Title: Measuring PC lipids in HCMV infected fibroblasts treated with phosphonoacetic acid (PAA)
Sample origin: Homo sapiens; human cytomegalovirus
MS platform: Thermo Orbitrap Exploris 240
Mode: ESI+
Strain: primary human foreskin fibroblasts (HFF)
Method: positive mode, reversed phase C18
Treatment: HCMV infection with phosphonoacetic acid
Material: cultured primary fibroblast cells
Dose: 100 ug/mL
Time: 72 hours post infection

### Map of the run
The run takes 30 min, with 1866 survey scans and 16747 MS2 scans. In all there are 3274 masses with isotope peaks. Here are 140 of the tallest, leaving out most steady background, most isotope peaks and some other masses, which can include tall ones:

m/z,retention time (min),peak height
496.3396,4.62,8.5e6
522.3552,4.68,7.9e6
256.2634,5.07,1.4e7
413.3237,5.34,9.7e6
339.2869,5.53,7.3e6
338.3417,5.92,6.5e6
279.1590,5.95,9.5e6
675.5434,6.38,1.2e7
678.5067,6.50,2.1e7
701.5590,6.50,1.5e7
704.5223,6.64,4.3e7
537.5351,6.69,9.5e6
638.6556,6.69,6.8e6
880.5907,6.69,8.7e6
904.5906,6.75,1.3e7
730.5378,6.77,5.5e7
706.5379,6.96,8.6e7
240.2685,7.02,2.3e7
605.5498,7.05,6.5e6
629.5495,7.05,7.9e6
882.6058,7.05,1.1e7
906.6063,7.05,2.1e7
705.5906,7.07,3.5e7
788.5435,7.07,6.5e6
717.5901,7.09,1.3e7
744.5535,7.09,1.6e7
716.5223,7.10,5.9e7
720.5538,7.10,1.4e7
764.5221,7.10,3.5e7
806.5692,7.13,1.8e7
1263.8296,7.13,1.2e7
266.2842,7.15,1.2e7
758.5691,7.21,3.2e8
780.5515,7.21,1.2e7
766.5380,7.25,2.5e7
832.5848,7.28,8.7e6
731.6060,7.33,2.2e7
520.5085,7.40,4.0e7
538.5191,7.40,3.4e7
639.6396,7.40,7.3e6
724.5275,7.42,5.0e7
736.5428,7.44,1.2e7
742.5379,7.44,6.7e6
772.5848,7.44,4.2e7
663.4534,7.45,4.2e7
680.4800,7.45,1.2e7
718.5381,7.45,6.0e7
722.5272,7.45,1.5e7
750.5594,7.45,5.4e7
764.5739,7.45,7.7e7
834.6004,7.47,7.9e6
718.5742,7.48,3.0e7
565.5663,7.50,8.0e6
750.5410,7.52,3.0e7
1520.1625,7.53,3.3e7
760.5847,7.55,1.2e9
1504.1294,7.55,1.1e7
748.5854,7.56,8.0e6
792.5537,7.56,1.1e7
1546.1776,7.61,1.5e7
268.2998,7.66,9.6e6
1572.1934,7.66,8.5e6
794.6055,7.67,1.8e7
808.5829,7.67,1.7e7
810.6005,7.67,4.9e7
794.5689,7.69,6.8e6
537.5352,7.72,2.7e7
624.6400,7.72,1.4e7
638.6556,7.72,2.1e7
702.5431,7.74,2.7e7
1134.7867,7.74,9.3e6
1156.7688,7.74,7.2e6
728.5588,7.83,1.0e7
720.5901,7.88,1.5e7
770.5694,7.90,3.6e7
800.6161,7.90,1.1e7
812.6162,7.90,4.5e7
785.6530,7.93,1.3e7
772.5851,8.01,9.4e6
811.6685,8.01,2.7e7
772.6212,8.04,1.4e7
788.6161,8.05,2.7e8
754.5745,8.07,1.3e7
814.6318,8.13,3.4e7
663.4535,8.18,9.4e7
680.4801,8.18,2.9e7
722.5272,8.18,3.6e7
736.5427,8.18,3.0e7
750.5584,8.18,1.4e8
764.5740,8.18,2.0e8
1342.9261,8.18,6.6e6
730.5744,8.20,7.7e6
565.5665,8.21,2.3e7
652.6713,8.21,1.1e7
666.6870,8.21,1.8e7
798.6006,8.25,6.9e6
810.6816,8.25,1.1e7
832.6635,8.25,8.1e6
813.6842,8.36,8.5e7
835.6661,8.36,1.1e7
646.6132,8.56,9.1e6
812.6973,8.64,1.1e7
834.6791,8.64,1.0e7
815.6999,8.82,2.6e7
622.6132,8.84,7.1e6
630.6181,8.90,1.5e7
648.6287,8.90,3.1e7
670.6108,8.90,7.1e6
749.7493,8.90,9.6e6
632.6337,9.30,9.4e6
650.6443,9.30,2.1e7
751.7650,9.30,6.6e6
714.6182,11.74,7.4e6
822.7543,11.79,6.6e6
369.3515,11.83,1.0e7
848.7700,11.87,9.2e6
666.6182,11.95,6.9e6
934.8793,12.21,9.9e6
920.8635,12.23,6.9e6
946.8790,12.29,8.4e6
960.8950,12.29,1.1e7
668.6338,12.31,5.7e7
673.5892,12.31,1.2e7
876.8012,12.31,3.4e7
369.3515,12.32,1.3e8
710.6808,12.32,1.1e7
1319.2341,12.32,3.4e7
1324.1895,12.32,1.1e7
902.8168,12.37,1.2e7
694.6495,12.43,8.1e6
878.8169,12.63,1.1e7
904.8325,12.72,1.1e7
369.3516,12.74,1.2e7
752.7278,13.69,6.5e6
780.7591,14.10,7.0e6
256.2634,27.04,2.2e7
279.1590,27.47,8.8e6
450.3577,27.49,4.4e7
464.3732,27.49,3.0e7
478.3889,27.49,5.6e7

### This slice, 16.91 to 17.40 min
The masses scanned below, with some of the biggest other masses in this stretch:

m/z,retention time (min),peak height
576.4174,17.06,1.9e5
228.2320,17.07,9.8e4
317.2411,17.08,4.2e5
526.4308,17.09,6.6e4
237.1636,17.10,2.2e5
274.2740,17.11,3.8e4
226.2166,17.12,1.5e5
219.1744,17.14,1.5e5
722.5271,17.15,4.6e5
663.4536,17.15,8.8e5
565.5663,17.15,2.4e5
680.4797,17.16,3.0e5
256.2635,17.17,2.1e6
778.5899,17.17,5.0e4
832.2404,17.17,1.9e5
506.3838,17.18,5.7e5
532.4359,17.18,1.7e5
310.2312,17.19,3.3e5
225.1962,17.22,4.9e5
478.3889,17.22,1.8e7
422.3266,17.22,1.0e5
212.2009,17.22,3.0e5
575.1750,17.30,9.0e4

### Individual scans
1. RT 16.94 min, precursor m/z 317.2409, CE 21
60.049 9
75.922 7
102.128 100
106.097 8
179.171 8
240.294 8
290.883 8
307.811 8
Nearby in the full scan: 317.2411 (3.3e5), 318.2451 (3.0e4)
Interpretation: No confident match or formula.

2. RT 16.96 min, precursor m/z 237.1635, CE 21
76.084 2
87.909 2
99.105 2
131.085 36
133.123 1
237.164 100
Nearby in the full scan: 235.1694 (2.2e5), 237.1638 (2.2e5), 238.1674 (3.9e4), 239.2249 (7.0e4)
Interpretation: Ion formula C18H21+; adduct and structure open. A better scan would help confirm this.
Chance of each structure: 1,1-bis(3,5-dimethylphenyl)ethanol, Cc1cc(C)cc(C(C)(O)c2cc(C)cc(C)c2)c1 as [M+H-H2O]+ (7%); 4-[1-(3,4-dimethylphenyl)ethenyl]-1,2-dimethylbenzene, C=C(c1ccc(C)c(C)c1)c1ccc(C)c(C)c1 as [M+H]+ (4%); 1-[1-(3,5-dimethylphenyl)ethenyl]-3,5-dimethylbenzene, C=C(c1cc(C)cc(C)c1)c1cc(C)cc(C)c1 as [M+H]+ (4%); 1,1-bis(2,5-dimethylphenyl)ethanol, Cc1ccc(C)c(C(C)(O)c2cc(C)ccc2C)c1 as [M+H-H2O]+ (3%); something else (82%)
Fragment ions: 131.085 C10H11+; 237.164 C18H21+ precursor

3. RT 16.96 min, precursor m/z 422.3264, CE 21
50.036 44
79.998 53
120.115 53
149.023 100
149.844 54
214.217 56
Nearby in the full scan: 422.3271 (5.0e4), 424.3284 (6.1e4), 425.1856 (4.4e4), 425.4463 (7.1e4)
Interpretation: Ion formula probably C25H44NO4+.
Fragment ions: 149.023 C8H5O3+; 214.217 C13H28NO+

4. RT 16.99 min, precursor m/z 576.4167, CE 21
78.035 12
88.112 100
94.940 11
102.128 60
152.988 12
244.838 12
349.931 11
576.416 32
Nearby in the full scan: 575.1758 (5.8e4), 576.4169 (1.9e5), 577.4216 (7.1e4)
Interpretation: Unknown.

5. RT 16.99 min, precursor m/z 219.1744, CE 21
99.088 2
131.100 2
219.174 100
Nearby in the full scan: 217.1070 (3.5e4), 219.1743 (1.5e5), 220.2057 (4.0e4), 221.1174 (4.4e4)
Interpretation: Ion formula probably C15H23O+. A better scan would help confirm this.

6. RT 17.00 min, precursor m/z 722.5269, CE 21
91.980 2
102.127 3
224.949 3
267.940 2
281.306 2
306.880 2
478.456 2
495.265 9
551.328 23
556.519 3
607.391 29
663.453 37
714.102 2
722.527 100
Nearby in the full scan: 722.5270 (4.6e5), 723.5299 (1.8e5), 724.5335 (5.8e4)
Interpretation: Precursor loses C3H9N to 663.453.

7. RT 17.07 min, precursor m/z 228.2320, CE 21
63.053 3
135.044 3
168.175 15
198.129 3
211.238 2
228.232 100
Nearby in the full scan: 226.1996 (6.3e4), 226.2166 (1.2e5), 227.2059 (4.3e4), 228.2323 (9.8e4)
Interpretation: Ion formula probably C14H30NO+.
Fragment ions: 168.175 C11H22N+ loss of C3H8O; 228.232 C14H30NO+ precursor

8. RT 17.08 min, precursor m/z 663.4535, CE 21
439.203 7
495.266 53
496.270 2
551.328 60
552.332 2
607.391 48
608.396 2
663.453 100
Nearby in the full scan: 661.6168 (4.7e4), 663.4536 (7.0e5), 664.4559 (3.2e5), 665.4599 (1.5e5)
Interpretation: Likely Tris(2,4-di-tert-butylphenyl)phosphate, CC(C)(C)c1ccc(OP(=O)(Oc2ccc(C(C)(C)C)cc2C(C)(C)C)Oc2ccc(C(C)(C)C)cc2C(C)(C)C)c(C(C)(C)C)c1 (C42H63O4P, [M+H]+).
Chance of each structure for C42H63O4P [M+H]+: Tris(2,4-di-tert-butylphenyl)phosphate, CC(C)(C)c1ccc(OP(=O)(Oc2ccc(C(C)(C)C)cc2C(C)(C)C)Oc2ccc(C(C)(C)C)cc2C(C)(C)C)c(C(C)(C)C)c1 (81%); something else (19%)
Fragment ions: 439.203 C26H32O4P+; 495.266 C30H40O4P+; 551.328 C34H48O4P+; 607.391 C38H56O4P+ loss of C4H8; 663.453 C42H64O4P+ precursor

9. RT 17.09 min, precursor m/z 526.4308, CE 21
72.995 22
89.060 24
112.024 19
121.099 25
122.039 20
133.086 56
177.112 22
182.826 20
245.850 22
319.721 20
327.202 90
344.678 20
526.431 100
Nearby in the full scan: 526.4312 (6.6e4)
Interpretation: Ion formula C27H60NO8+; adduct and structure open. Class: Organooxygen compounds. A better scan would help confirm this.
Fragment ions: 327.202 C14H31O8+; 526.431 C27H60NO8+ precursor

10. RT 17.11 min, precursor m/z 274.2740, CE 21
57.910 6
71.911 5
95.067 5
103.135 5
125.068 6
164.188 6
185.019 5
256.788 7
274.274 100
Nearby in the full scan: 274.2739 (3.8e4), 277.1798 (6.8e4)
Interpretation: Ion formula probably C16H36NO2+.

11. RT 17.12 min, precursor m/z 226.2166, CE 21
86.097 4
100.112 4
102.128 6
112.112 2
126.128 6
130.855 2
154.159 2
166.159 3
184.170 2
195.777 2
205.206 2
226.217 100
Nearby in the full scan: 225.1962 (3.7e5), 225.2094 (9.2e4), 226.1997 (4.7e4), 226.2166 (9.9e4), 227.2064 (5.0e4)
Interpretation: Ion formula probably C14H28NO+.
Fragment ions: 86.097 C5H12N+; 100.112 C6H14N+; 102.128 C6H16N+; 112.112 C7H14N+; 126.128 C8H16N+; 154.159 C10H20N+ loss of C4H8O; 166.159 C11H20N+ loss of C3H8O; 184.170 C11H22NO+ loss of C3H6; 226.217 C14H28NO+ precursor

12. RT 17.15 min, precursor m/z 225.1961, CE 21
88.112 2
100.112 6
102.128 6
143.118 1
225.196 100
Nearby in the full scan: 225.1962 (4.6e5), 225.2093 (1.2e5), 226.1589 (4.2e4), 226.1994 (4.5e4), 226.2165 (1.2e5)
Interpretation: Best structure, with high confidence: Dicyclohexylurea, O=C(NC1CCCCC1)NC1CCCCC1 (C13H24N2O, [M+H]+).
Chance of each structure for C13H24N2O [M+H]+: Dicyclohexylurea, O=C(NC1CCCCC1)NC1CCCCC1 (92%); something else (8%)
Fragment ions: 88.112 C5H14N+; 100.112 C6H14N+; 102.128 C6H16N+; 143.118 C7H15N2O+ loss of C6H10; 225.196 C13H25N2O+ precursor

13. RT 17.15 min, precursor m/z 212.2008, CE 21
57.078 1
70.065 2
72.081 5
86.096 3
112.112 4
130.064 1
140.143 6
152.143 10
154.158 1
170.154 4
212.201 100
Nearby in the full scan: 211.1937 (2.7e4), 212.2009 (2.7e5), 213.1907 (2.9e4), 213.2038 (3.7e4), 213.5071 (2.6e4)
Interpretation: Ion formula C13H26NO+; adduct and structure open.
Fragment ions: 70.065 C4H8N+; 72.081 C4H10N+; 86.096 C5H12N+; 112.112 C7H14N+; 140.143 C9H18N+ loss of C4H8O; 152.143 C10H18N+ loss of C3H8O; 154.158 C10H20N+ loss of C3H6O; 170.154 C10H20NO+ loss of C3H6; 212.201 C13H26NO+ precursor

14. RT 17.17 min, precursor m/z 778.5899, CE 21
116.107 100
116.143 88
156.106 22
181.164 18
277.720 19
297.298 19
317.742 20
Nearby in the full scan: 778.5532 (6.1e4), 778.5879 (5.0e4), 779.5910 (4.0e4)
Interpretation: Unassigned. The spectrum may be mixed.

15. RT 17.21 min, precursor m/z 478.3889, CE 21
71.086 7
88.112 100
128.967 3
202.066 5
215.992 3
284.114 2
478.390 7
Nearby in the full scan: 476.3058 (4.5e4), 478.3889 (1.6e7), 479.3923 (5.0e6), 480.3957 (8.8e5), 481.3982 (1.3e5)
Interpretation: Ion formula probably C29H52NO4+.
Fragment ions: 71.086 C5H11+; 88.112 C5H14N+; 478.390 C29H52NO4+ precursor

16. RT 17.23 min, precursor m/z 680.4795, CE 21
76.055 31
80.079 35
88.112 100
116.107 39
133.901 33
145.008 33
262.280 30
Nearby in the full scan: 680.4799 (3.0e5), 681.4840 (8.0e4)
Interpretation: Ion formula C42H67NO4P+; adduct and structure open. Another ion of the same compound would help confirm this.

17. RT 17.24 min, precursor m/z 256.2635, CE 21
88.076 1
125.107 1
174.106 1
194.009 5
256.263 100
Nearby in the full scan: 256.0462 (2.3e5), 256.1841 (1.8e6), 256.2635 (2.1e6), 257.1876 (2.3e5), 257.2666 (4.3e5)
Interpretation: Ion formula C16H34NO+; adduct and structure open. May be an in-source fragment.

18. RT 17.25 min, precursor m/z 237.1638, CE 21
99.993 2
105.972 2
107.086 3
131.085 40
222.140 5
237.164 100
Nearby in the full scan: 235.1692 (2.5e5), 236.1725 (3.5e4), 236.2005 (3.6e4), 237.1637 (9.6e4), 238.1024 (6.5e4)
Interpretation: Ion formula C18H21+; adduct and structure open.
Fragment ions: 107.086 C8H11+; 131.085 C10H11+; 222.140 C17H18+•; 237.164 C18H21+ precursor

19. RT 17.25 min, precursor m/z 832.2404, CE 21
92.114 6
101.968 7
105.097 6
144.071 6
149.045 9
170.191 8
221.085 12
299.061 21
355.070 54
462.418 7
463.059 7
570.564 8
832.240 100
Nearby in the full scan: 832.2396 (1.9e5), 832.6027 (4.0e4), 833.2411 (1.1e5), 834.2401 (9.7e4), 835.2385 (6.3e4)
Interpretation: Reads as siloxane background ion. A better scan would help confirm this.

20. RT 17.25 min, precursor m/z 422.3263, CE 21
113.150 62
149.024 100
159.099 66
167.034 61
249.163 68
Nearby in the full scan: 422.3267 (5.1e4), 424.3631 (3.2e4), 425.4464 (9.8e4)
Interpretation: Ion formula probably C25H44NO4+. Some main peaks are unassigned, so the spectrum may be mixed.

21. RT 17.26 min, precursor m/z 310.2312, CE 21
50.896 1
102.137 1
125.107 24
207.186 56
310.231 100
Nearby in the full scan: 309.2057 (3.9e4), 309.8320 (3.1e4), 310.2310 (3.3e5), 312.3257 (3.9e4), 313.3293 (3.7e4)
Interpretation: Ion formula probably C17H32N3S+.
Chance of each structure for C17H31N3S [M+H]+: N,N'-dicyclohexylthiomorpholine-4-carboximidamide, C1CCC(N=C(NC2CCCCC2)N2CCSCC2)CC1 (26%); something else (74%)
Fragment ions: 125.107 C7H13N2+; 207.186 C13H23N2+; 310.231 C17H32N3S+ precursor

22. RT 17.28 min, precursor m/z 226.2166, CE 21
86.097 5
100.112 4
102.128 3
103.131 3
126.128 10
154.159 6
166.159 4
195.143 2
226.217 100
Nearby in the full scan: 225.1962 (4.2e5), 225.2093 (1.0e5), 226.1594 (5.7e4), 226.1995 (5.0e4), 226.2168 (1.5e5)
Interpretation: Ion formula probably C14H28NO+.
Fragment ions: 86.097 C5H12N+; 100.112 C6H14N+; 102.128 C6H16N+; 126.128 C8H16N+; 154.159 C10H20N+ loss of C4H8O; 166.159 C11H20N+ loss of C3H8O; 226.217 C14H28NO+ precursor

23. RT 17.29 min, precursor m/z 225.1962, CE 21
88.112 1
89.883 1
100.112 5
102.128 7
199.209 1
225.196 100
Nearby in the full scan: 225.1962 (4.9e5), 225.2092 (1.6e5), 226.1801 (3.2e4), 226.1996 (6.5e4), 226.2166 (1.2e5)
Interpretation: Best structure, with high confidence: Dicyclohexylurea, O=C(NC1CCCCC1)NC1CCCCC1 (C13H24N2O, [M+H]+).
Chance of each structure for C13H24N2O [M+H]+: Dicyclohexylurea, O=C(NC1CCCCC1)NC1CCCCC1 (92%); something else (8%)
Fragment ions: 88.112 C5H14N+; 100.112 C6H14N+; 102.128 C6H16N+; 225.196 C13H25N2O+ precursor

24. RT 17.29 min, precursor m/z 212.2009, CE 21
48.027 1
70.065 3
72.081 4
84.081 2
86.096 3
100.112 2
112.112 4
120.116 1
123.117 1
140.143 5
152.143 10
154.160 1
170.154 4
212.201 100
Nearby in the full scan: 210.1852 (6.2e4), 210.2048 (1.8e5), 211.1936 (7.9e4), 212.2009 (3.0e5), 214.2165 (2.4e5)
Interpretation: Ion formula C13H26NO+; adduct and structure open.
Fragment ions: 70.065 C4H8N+; 72.081 C4H10N+; 84.081 C5H10N+; 86.096 C5H12N+; 100.112 C6H14N+; 112.112 C7H14N+; 123.117 C9H15+ loss of C4H11NO; 140.143 C9H18N+ loss of C4H8O; 152.143 C10H18N+ loss of C3H8O; 154.160 C10H20N+ loss of C3H6O; 170.154 C10H20NO+ loss of C3H6; 212.201 C13H26NO+ precursor

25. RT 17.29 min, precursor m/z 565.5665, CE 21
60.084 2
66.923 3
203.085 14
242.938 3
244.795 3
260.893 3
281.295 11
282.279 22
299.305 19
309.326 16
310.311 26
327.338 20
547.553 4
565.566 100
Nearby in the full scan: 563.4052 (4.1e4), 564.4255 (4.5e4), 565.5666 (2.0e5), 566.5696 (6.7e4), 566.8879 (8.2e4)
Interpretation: [M+H]+ of C36H72N2O2; probably N-[2-(hexadecanoylamino)ethyl]octadecanamide, CCCCCCCCCCCCCCCCCC(=O)NCCNC(=O)CCCCCCCCCCCCCCC or a near isomer.
Fragment ions: 281.295 C18H37N2+; 282.279 C18H36NO+; 299.305 C18H39N2O+; 309.326 C20H41N2+; 310.311 C20H40NO+; 327.338 C20H43N2O+; 565.566 C36H73N2O2+ precursor

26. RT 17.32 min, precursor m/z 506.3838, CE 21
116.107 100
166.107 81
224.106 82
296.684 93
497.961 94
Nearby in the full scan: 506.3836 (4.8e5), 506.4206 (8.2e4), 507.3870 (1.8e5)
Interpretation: Ion formula probably C30H52NO5+.
Fragment ions: 116.107 C6H14NO+; 166.107 C6H16NO4+; 224.106 C15H14NO+

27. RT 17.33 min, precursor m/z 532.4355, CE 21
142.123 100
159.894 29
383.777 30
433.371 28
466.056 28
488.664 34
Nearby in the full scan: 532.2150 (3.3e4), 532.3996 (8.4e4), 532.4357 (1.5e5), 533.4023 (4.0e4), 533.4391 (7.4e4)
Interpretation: Ion formula probably C33H58NO4+. A better scan would help confirm this.
Fragment ions: 142.123 C8H16NO+; 433.371 C31H47N+•

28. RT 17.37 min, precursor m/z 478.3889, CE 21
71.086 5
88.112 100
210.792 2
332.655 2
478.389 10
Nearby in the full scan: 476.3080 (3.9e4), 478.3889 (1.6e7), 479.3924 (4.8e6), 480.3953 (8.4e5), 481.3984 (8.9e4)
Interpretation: Ion formula C29H52NO4+; adduct and structure open.
Fragment ions: 71.086 C5H11+; 88.112 C5H14N+; 478.389 C29H52NO4+ precursor

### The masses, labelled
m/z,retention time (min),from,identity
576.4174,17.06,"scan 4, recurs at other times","not assigned (perhaps background, or a peak's tail)"
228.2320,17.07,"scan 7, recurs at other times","tentatively C14H30NO+ (perhaps background, or a peak's tail)"
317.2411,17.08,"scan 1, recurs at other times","not assigned (perhaps background, or a peak's tail)"
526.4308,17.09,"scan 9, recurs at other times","probably C27H60NO8+ (perhaps background, or a peak's tail)"
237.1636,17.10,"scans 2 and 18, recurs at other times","probably C18H21+ (perhaps background, or a peak's tail)"
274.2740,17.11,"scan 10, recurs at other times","tentatively C16H36NO2+ (perhaps background, or a peak's tail)"
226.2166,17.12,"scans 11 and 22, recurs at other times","tentatively C14H28NO+ (perhaps background, or a peak's tail)"
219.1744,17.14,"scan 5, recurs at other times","tentatively C15H23O+ (perhaps background, or a peak's tail)"
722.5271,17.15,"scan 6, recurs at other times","not assigned (perhaps background, or a peak's tail)"
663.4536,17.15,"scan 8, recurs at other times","likely Tris(2,4-di-tert-butylphenyl)phosphate, C42H63O4P [M+H]+, usually a lab contaminant (perhaps background, or a peak's tail)"
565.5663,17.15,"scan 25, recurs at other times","likely N-[2-(hexadecanoylamino)ethyl]octadecanamide or an isomer, C36H72N2O2 [M+H]+, usually a lab contaminant (perhaps background, or a peak's tail)"
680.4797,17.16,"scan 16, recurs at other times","probably C42H67NO4P+ (perhaps background, or a peak's tail)"
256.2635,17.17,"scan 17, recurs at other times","probably C16H34NO+ (perhaps background, or a peak's tail)"
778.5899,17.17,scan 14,not assigned
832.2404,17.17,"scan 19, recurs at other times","probably a siloxane background ion (perhaps background, or a peak's tail)"
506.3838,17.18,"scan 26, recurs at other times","tentatively C30H52NO5+ (perhaps background, or a peak's tail)"
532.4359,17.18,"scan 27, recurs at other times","tentatively C33H58NO4+ (perhaps background, or a peak's tail)"
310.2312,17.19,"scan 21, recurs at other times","tentatively C17H32N3S+ (perhaps background, or a peak's tail)"
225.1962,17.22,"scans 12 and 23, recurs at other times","Dicyclohexylurea, C13H24N2O [M+H]+, usually a lab contaminant (perhaps background, or a peak's tail)"
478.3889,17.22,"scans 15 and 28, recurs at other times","tentatively C29H52NO4+ (perhaps background, or a peak's tail)"
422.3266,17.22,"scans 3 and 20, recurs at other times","tentatively C25H44NO4+ (perhaps background, or a peak's tail)"
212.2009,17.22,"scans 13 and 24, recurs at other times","C13H26NO+ (perhaps background, or a peak's tail)"
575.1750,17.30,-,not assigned